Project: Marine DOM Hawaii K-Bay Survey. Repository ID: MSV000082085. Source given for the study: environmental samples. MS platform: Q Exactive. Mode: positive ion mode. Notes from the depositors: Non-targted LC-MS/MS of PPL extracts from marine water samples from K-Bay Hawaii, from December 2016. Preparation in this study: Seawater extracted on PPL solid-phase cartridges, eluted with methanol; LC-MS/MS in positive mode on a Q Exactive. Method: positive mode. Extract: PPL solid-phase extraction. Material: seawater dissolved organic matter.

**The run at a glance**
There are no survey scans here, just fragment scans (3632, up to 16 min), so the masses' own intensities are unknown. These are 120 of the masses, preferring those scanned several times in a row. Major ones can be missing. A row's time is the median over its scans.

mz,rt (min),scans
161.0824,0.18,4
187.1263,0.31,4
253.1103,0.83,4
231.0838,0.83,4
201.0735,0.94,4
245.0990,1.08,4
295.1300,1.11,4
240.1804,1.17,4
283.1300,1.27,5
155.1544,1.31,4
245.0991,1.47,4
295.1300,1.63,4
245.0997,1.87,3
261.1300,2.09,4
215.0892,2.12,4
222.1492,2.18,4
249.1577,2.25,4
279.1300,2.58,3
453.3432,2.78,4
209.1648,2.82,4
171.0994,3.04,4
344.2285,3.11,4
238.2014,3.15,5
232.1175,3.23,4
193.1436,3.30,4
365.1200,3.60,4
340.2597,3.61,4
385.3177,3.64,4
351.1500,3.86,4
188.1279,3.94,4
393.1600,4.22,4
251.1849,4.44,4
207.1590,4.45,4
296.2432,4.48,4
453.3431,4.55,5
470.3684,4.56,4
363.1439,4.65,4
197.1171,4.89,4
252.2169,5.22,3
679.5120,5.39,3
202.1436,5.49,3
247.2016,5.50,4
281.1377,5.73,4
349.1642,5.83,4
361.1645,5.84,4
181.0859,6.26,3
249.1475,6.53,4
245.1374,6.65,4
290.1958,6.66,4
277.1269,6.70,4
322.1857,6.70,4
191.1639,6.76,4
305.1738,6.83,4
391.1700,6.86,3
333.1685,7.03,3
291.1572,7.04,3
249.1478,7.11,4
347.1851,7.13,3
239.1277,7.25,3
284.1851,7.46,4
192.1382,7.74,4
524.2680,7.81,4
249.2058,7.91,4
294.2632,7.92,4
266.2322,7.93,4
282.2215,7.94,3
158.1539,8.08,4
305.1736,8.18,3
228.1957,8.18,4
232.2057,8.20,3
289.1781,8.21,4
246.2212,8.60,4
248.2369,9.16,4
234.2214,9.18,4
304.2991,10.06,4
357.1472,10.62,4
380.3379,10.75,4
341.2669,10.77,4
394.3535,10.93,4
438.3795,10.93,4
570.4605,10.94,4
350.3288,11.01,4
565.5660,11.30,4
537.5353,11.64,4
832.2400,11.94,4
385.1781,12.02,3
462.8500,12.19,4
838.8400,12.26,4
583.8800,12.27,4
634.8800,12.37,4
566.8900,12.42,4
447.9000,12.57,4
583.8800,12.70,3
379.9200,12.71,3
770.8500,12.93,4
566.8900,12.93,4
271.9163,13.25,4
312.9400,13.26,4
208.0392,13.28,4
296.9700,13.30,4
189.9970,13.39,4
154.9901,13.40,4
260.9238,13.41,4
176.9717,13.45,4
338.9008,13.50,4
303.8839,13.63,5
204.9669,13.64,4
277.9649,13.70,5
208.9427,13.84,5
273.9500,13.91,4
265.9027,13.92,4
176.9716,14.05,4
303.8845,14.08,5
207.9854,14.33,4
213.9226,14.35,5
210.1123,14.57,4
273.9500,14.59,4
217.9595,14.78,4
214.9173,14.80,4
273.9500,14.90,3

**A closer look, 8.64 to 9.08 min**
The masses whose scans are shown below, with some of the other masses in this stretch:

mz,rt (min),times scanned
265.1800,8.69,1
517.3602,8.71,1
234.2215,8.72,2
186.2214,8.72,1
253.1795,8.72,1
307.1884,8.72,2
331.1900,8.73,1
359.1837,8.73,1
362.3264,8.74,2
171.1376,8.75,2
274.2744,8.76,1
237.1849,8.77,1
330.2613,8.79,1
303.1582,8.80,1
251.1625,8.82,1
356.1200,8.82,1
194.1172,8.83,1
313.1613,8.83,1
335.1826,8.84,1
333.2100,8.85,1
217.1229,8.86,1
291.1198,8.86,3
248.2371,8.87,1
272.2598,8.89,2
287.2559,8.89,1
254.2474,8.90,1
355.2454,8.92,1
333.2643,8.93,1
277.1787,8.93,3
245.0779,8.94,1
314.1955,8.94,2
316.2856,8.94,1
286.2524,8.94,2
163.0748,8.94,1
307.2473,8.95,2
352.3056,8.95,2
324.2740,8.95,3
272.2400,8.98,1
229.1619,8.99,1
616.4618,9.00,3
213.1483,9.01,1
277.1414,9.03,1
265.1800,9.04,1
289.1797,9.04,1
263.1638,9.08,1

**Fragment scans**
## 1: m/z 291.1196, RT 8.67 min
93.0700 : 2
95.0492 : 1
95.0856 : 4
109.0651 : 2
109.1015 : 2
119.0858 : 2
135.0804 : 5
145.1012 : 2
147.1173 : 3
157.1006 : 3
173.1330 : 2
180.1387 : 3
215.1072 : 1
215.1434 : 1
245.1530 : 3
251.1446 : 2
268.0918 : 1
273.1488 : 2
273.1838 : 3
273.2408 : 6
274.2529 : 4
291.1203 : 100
Best ion formula, uncertain: C14H20NaO5+. The call may need more than this one scan.
Fragment ions: 291.1203: precursor; 215.1072: C14H15O2+; 173.1330: C13H17+ (CH3NaO5 lost); 157.1006: C12H13+; 147.1173: C11H15+ (C3H5NaO5 lost); 145.1012: C11H13+ (C3H7NaO5 lost); 135.0804: C9H11O+ (C5H9NaO4 lost); 119.0858: C9H11+ (C5H9NaO5 lost); 109.1015: C8H13+ (C6H7NaO5 lost); 109.0651: C7H9O+ (C7H11NaO4 lost); 95.0856: C7H11+ (C7H9NaO5 lost); 95.0492: C6H7O+ (C8H13NaO4 lost); 93.0700: C7H9+ (C7H11NaO5 lost)

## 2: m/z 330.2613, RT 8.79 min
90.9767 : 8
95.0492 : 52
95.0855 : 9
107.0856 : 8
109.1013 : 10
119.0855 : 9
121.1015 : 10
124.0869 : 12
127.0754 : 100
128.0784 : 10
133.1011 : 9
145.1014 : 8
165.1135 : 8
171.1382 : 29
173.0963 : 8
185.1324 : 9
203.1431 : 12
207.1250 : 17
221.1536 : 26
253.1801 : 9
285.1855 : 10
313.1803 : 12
Best ion formula, uncertain: C18H36NO4+. A better scan would help confirm this.
Fragment ions: 253.1801: C15H25O3+; 173.0963: C12H13O+; 171.1382: C10H19O2+ (C8H17NO2 lost); 145.1014: C11H13+; 133.1011: C10H13+; 127.0754: C7H11O2+; 121.1015: C9H13+; 119.0855: C9H11+; 109.1013: C8H13+; 107.0856: C8H11+; 95.0855: C7H11+; 95.0492: C6H7O+

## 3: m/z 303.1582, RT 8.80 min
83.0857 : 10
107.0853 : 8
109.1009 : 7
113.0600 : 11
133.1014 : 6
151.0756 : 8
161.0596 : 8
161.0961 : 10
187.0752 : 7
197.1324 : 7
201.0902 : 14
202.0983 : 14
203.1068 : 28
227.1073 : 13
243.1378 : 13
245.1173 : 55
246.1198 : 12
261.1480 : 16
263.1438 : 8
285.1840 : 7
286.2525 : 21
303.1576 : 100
Composition C18H23O4+; not identified further.
Fragment ions: 303.1576: precursor; 261.1480: C16H21O3+ (C2H2O lost); 245.1173: C15H17O3+ (C3H6O lost); 243.1378: C16H19O2+ (C2H4O2 lost); 227.1073: C15H15O2+ (C3H8O2 lost); 203.1068: C13H15O2+ (C5H8O2 lost); 202.0983: C13H14O2+•; 201.0902: C13H13O2+ (C5H10O2 lost); 197.1324: C15H17+ (C3H6O4 lost); 187.0752: C12H11O2+ (C6H12O2 lost); 161.0961: C11H13O+ (C7H10O3 lost); 161.0596: C10H9O2+ (C8H14O2 lost); 151.0756: C9H11O2+ (C9H12O2 lost); 133.1014: C10H13+ (C8H10O4 lost); 113.0600: C6H9O2+ (C12H14O2 lost); 109.1009: C8H13+ (C10H10O4 lost); 107.0853: C8H11+ (C10H12O4 lost); 83.0857: C6H11+

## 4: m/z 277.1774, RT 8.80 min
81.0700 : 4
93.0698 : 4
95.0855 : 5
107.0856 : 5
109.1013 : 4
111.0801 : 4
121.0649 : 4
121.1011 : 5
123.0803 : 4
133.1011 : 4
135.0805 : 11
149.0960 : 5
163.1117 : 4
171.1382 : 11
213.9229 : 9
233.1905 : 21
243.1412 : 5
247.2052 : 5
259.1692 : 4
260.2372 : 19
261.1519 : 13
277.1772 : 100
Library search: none. No formula scored well. Fragments with one fitting formula: 121.1011 C9H13+, 109.1013 C8H13+, 107.0856 C8H11+, 95.0855 C7H11+, 93.0698 C7H9+, 81.0700 C6H9+.

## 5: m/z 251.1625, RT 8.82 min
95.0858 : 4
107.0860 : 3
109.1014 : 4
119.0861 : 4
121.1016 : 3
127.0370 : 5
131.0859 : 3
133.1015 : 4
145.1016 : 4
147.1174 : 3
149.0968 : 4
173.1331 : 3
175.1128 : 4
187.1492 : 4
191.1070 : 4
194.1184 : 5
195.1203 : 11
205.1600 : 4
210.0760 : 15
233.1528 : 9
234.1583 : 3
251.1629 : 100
Composition C15H23O3+; not identified further.
Fragment ions: 251.1629: precursor; 233.1528: C15H21O2+ (H2O lost); 205.1600: C14H21O+ (CH2O2 lost); 191.1070: C12H15O2+ (C3H8O lost); 187.1492: C14H19+ (CH2O2 + H2O lost); 175.1128: C12H15O+ (C3H8O2 lost); 173.1331: C13H17+ (C2H6O3 lost); 149.0968: C10H13O+ (C5H10O2 lost); 147.1174: C11H15+ (C4H8O3 lost); 145.1016: C11H13+ (C4H10O3 lost); 133.1015: C10H13+ (C5H10O3 lost); 131.0859: C10H11+ (C5H12O3 lost); 121.1016: C9H13+ (C6H10O3 lost); 119.0861: C9H11+ (C6H12O3 lost); 109.1014: C8H13+ (C7H10O3 lost); 107.0860: C8H11+ (C7H12O3 lost); 95.0858: C7H11+ (C8H12O3 lost)
Structure candidates for C15H22O3 [M+H]+, most likely first: 2-cis,4-trans-xanthoxin, CC(C=CC12OC1(C)CC(O)CC2(C)C)=CC=O, p=10%; not listed, p=90%

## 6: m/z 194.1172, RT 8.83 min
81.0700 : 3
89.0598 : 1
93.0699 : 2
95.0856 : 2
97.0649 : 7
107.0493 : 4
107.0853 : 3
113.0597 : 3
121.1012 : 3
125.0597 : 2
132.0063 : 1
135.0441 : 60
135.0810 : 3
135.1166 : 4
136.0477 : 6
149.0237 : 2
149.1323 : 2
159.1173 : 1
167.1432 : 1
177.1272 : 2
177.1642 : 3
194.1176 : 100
Composition C11H16NO2+; not identified further.
Fragment ions: 194.1176: precursor; 135.1166: C10H15+ (CHNO2 lost); 135.0810: C9H11O+ (C2H5NO lost); 135.0441: C8H7O2+ (C3H9N lost); 121.1012: C9H13+ (C2H3NO2 lost); 113.0597: C6H9O2+ (C5H7N lost); 107.0853: C8H11+ (C3H5NO2 lost); 107.0493: C7H7O+ (C4H9NO lost); 97.0649: C6H9O+ (C5H7NO lost); 81.0700: C6H9+ (C5H7NO2 lost)

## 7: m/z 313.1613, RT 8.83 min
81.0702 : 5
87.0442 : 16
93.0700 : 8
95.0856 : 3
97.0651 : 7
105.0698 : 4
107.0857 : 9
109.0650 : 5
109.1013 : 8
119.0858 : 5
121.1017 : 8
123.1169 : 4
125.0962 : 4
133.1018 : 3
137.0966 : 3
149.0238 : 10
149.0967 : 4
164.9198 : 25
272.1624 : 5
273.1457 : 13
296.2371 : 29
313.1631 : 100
Best ion formula, uncertain: C14H26NaO6+. The call may need more than this one scan.
Fragment ions: 313.1631: precursor; 149.0967: C10H13O+; 137.0966: C9H13O+; 133.1018: C10H13+; 125.0962: C8H13O+ (C6H13NaO5 lost); 123.1169: C9H15+ (C5H11NaO6 lost); 121.1017: C9H13+; 119.0858: C9H11+; 109.1013: C8H13+; 109.0650: C7H9O+; 107.0857: C8H11+; 105.0698: C8H9+; 97.0651: C6H9O+; 95.0856: C7H11+; 93.0700: C7H9+; 87.0442: C4H7O2+; 81.0702: C6H9+

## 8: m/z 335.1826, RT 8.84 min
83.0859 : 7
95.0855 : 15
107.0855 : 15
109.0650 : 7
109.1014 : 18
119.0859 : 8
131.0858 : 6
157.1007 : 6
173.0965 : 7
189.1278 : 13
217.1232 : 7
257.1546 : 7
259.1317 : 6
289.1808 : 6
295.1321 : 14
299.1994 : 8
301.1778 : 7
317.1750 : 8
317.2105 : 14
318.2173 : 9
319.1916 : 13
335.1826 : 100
Best ion formula, uncertain: C17H28NaO5+.
Fragment ions: 335.1826: precursor; 257.1546: C17H21O2+; 217.1232: C14H17O2+; 189.1278: C13H17O+; 173.0965: C12H13O+; 157.1007: C12H13+; 131.0858: C10H11+; 119.0859: C9H11+; 109.1014: C8H13+; 109.0650: C7H9O+; 107.0855: C8H11+; 95.0855: C7H11+; 83.0859: C6H11+
Structure candidates for C17H28O5 [M+Na]+, most likely first: Arteether, CCOC1OC2OC3(C)CCC4C(C)CCC(C1C)C24OO3, p=25%; CC1CCC2C(C)C(CCO)OC3OC4(C)CCC1C32OO4, p=3%; not listed, p=72%

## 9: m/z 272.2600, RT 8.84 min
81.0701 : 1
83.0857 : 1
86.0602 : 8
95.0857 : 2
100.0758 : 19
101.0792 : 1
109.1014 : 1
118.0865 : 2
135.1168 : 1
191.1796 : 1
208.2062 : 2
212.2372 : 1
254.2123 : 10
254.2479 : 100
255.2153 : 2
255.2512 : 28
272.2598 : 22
Ion C16H34NO2+, likely [M+H]+ of C16H33NO2; structure open.
Fragment ions: 272.2598: precursor; 254.2479: C16H32NO+ (H2O lost); 100.0758: C5H10NO+ (C11H24O lost); 86.0602: C4H8NO+ (C12H26O lost)
Structure candidates for C16H33NO2 [M+H]+, most likely first: CCCCCCCCCCCCN1CCOC(O)C1 (in silico), p=11%; not listed, p=89%

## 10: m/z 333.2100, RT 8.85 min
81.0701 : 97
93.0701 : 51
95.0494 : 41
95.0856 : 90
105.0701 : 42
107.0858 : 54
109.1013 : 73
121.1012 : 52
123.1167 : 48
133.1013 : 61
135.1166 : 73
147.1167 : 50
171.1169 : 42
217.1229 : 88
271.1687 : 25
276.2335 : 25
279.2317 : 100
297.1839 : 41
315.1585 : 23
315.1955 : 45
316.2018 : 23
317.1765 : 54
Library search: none. No formula scored well. Fragments with one fitting formula: 171.1169 C13H15+, 147.1167 C11H15+, 135.1166 C10H15+, 133.1013 C10H13+, 123.1167 C9H15+, 121.1012 C9H13+, 109.1013 C8H13+, 107.0858 C8H11+, 105.0701 C8H9+, 95.0856 C7H11+, 93.0701 C7H9+, 81.0701 C6H9+.

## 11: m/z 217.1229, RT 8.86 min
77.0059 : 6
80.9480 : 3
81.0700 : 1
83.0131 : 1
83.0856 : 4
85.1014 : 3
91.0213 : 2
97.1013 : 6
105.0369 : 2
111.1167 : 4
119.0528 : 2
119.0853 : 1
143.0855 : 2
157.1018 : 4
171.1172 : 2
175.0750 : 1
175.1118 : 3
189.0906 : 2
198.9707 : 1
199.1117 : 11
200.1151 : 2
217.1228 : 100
Composition C14H17O2+; not identified further.
Fragment ions: 217.1228: precursor; 199.1117: C14H15O+ (H2O lost); 189.0906: C12H13O2+ (C2H4 lost); 175.1118: C12H15O+ (C2H2O lost); 175.0750: C11H11O2+ (C3H6 lost); 171.1172: C13H15+ (CH2O2 lost); 157.1018: C12H13+ (C2H4O2 lost); 143.0855: C11H11+ (C3H6O2 lost); 119.0853: C9H11+ (C5H6O2 lost); 97.1013: C7H13+ (C7H4O2 lost); 85.1014: C6H13+ (C8H4O2 lost); 83.0856: C6H11+ (C8H6O2 lost); 83.0131: C4H3O2+ (C10H14 lost); 81.0700: C6H9+ (C8H8O2 lost)

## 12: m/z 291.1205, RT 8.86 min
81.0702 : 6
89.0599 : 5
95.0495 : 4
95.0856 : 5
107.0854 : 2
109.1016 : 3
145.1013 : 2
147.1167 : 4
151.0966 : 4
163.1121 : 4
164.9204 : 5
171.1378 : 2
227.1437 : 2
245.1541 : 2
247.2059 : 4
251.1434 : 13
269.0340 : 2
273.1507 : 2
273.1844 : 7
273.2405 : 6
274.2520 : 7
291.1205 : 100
Best ion formula, uncertain: C14H20NaO5+. The call may need more than this one scan.
Fragment ions: 291.1205: precursor; 171.1378: C10H19O2+ (C4HNaO3 lost); 163.1121: C11H15O+ (C3H5NaO4 lost); 151.0966: C6H15O4+ (C8H5NaO lost); 147.1167: C11H15+ (C3H5NaO5 lost); 145.1013: C11H13+ (C3H7NaO5 lost); 109.1016: C8H13+ (C6H7NaO5 lost); 107.0854: C8H11+ (C6H9NaO5 lost); 95.0856: C7H11+ (C7H9NaO5 lost); 95.0495: C6H7O+ (C8H13NaO4 lost); 89.0599: C4H9O2+; 81.0702: C6H9+

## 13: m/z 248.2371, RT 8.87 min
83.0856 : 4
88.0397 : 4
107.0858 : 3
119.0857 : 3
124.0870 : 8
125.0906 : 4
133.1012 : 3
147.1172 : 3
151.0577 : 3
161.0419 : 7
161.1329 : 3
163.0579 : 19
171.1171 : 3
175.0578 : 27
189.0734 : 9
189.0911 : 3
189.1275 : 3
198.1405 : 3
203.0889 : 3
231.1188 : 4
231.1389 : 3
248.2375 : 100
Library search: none. No formula scored well. Fragments with one fitting formula: 161.1329 C12H17+, 147.1172 C11H15+, 133.1012 C10H13+, 119.0857 C9H11+, 107.0858 C8H11+, 83.0856 C6H11+.

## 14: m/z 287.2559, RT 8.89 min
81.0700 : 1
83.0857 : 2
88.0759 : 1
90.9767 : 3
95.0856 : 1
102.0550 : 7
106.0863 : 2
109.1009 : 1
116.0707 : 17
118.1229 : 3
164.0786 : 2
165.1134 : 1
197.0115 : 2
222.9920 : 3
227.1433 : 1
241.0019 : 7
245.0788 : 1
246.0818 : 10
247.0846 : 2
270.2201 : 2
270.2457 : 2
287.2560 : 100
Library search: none. No formula scored well. Fragments with one fitting formula: 83.0857 C6H11+, 81.0700 C6H9+.

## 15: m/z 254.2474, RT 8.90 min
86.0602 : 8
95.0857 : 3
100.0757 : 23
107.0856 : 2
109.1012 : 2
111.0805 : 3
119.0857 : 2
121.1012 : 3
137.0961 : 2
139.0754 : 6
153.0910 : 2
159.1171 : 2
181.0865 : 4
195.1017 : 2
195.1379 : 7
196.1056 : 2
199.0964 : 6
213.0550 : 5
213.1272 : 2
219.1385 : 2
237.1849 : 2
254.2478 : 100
Best ion formula, uncertain: C16H32NO+. May be an in-source fragment.
Fragment ions: 254.2478: precursor; 137.0961: C9H13O+; 121.1012: C9H13+; 119.0857: C9H11+; 111.0805: C7H11O+ (C9H21N lost); 109.1012: C8H13+ (C8H19NO lost); 107.0856: C8H11+; 100.0757: C5H10NO+ (C11H22 lost); 95.0857: C7H11+ (C9H21NO lost); 86.0602: C4H8NO+ (C12H24 lost)

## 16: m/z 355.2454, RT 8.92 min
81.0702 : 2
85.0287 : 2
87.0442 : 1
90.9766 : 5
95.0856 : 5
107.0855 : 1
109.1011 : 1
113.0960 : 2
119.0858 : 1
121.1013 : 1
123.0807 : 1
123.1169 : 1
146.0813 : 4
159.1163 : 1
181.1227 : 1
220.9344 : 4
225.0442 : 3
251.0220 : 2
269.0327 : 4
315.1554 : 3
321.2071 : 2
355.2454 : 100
Best ion formula, uncertain: C20H35O5+. This ion alone may not settle the call.
Fragment ions: 355.2454: precursor; 321.2071: C19H29O4+; 181.1227: C11H17O2+ (C9H18O3 lost); 159.1163: C12H15+; 123.1169: C9H15+; 123.0807: C8H11O+; 121.1013: C9H13+; 119.0858: C9H11+; 113.0960: C7H13O+; 109.1011: C8H13+; 107.0855: C8H11+; 95.0856: C7H11+; 87.0442: C4H7O2+; 85.0287: C4H5O2+; 81.0702: C6H9+

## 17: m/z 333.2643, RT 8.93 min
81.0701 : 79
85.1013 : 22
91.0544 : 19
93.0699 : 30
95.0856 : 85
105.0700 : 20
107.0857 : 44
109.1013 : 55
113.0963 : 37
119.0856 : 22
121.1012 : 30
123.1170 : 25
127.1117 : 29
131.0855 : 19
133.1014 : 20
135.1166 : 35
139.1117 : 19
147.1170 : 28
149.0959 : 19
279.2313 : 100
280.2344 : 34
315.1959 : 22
Composition C18H37O5+; not identified further. Class: Fatty Acyls.
Fragment ions: 279.2313: C18H31O2+ (3 H2O lost); 149.0959: C10H13O+; 147.1170: C11H15+; 139.1117: C9H15O+; 135.1166: C10H15+; 133.1014: C10H13+; 131.0855: C10H11+; 127.1117: C8H15O+; 123.1170: C9H15+; 121.1012: C9H13+; 119.0856: C9H11+; 113.0963: C7H13O+; 109.1013: C8H13+; 107.0857: C8H11+; 105.0700: C8H9+; 95.0856: C7H11+; 93.0699: C7H9+; 91.0544: C7H7+; 85.1013: C6H13+; 81.0701: C6H9+

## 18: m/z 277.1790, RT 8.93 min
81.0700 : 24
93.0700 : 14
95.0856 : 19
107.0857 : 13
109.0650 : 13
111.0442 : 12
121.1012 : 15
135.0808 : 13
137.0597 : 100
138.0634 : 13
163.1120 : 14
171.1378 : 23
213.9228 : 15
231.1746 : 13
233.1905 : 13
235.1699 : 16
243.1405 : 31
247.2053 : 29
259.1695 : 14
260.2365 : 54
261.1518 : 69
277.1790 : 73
Tentatively shogaol, CCCCCC=CC(=O)CCc1ccc(O)c(OC)c1 (C17H24O3, [M+H]+).
Fragment ions: 277.1790: precursor; 259.1695: C17H23O2+ (H2O lost); 235.1699: C15H23O2+ (C2H2O lost); 233.1905: C16H25O+ (CO2 lost); 231.1746: C16H23O+ (CH2O2 lost); 171.1378: C10H19O2+ (C7H6O lost); 163.1120: C11H15O+ (C6H10O2 lost); 137.0597: C8H9O2+ (C9H16O lost); 135.0808: C9H11O+ (C8H14O2 lost); 121.1012: C9H13+ (C8H12O3 lost); 111.0442: C6H7O2+ (C11H18O lost); 109.0650: C7H9O+ (C10H16O2 lost); 107.0857: C8H11+ (C9H14O3 lost); 95.0856: C7H11+ (C10H14O3 lost); 93.0700: C7H9+ (C10H16O3 lost); 81.0700: C6H9+ (C11H16O3 lost)
Structure candidates for C17H24O3 [M+H]+, most likely first: shogaol, CCCCCC=CC(=O)CCc1ccc(O)c(OC)c1, p=58%; not listed, p=42%

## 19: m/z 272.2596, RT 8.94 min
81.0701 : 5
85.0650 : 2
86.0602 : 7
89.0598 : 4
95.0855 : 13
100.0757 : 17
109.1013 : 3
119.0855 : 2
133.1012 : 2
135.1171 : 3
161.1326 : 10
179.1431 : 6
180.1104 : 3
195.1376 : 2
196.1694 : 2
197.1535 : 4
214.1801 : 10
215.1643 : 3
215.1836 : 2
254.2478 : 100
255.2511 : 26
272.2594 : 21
Ion C16H34NO2+, likely [M+H]+ of C16H33NO2; structure open.
Fragment ions: 272.2594: precursor; 254.2478: C16H32NO+ (H2O lost); 214.1801: C12H24NO2+ (C4H10 lost); 100.0757: C5H10NO+ (C11H24O lost); 95.0855: C7H11+; 86.0602: C4H8NO+ (C12H26O lost); 81.0701: C6H9+
Structure candidates for C16H33NO2 [M+H]+, most likely first: CCCCCCCCCCCCN1CCOC(O)C1 (in silico), p=11%; not listed, p=89%

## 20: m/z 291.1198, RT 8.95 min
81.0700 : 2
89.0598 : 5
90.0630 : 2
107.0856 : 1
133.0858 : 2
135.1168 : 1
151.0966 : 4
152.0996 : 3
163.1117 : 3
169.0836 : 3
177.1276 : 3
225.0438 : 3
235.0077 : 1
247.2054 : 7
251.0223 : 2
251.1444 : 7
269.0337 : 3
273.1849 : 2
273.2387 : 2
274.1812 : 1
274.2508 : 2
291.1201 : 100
Best ion formula, uncertain: C11H19N2O7+. The call may need more than this one scan.

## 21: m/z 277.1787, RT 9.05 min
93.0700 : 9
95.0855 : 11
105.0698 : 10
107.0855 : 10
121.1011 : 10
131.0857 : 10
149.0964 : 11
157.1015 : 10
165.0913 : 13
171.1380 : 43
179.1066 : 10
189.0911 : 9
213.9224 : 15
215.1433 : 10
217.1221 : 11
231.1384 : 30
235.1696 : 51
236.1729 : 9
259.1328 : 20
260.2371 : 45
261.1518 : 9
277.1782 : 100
Best ion formula, uncertain: C17H25O3+.
Fragment ions: 277.1782: precursor; 235.1696: C15H23O2+ (C2H2O lost); 231.1384: C15H19O2+ (C2H6O lost); 217.1221: C14H17O2+ (C3H8O lost); 215.1433: C15H19O+ (C2H6O2 lost); 189.0911: C12H13O2+ (C5H12O lost); 179.1066: C11H15O2+ (C6H10O lost); 171.1380: C10H19O2+ (C7H6O lost); 165.0913: C10H13O2+ (C7H12O lost); 157.1015: C12H13+ (C5H12O3 lost); 149.0964: C10H13O+ (C7H12O2 lost); 131.0857: C10H11+ (C7H14O3 lost); 121.1011: C9H13+ (C8H12O3 lost); 107.0855: C8H11+ (C9H14O3 lost); 105.0698: C8H9+ (C9H16O3 lost); 95.0855: C7H11+ (C10H14O3 lost); 93.0700: C7H9+ (C10H16O3 lost)

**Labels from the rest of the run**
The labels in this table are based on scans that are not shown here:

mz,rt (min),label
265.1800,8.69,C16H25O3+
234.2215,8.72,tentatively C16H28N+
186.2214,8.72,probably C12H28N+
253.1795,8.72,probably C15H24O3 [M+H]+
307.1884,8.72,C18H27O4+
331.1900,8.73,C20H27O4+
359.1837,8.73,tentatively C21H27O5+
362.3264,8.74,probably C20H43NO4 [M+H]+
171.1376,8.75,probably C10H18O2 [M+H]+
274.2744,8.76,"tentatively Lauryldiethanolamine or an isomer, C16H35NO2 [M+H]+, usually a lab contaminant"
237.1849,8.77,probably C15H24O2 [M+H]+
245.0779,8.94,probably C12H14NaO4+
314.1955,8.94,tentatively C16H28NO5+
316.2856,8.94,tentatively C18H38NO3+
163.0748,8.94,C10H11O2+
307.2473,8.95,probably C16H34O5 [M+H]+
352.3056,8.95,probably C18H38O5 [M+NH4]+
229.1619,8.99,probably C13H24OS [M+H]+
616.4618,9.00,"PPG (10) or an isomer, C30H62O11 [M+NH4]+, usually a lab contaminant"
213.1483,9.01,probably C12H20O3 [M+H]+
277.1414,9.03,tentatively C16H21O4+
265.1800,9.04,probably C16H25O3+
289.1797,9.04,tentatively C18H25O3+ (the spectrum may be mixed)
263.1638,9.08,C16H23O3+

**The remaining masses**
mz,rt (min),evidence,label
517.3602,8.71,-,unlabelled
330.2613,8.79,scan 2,tentatively C18H36NO4+
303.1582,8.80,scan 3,C18H23O4+
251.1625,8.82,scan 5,C15H23O3+
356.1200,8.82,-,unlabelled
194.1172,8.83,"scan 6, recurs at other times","C11H16NO2+ (perhaps background, or a peak's tail)"
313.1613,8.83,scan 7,tentatively C14H26NaO6+
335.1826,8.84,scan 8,tentatively C17H28NaO5+
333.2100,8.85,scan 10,unlabelled
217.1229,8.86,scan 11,C14H17O2+
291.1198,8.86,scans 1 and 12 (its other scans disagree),tentatively C14H20NaO5+
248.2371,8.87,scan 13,unlabelled
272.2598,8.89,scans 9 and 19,probably C16H33NO2 [M+H]+
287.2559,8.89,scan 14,unlabelled
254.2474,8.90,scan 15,tentatively C16H32NO+
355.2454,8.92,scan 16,tentatively C20H35O5+
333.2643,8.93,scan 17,C18H37O5+
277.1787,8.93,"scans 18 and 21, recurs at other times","tentatively shogaol, C17H24O3 [M+H]+ (perhaps background, or a peak's tail)"
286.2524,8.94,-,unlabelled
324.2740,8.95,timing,probably [M+NH4]+ of the molecule that gives 307.2473 (C16H34O5)
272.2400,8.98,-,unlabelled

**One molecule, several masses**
- At 8.95 min, 2 masses probably come from one molecule, C16H34O5: 307.2473 [M+H]+ and 324.2740 [M+NH4]+.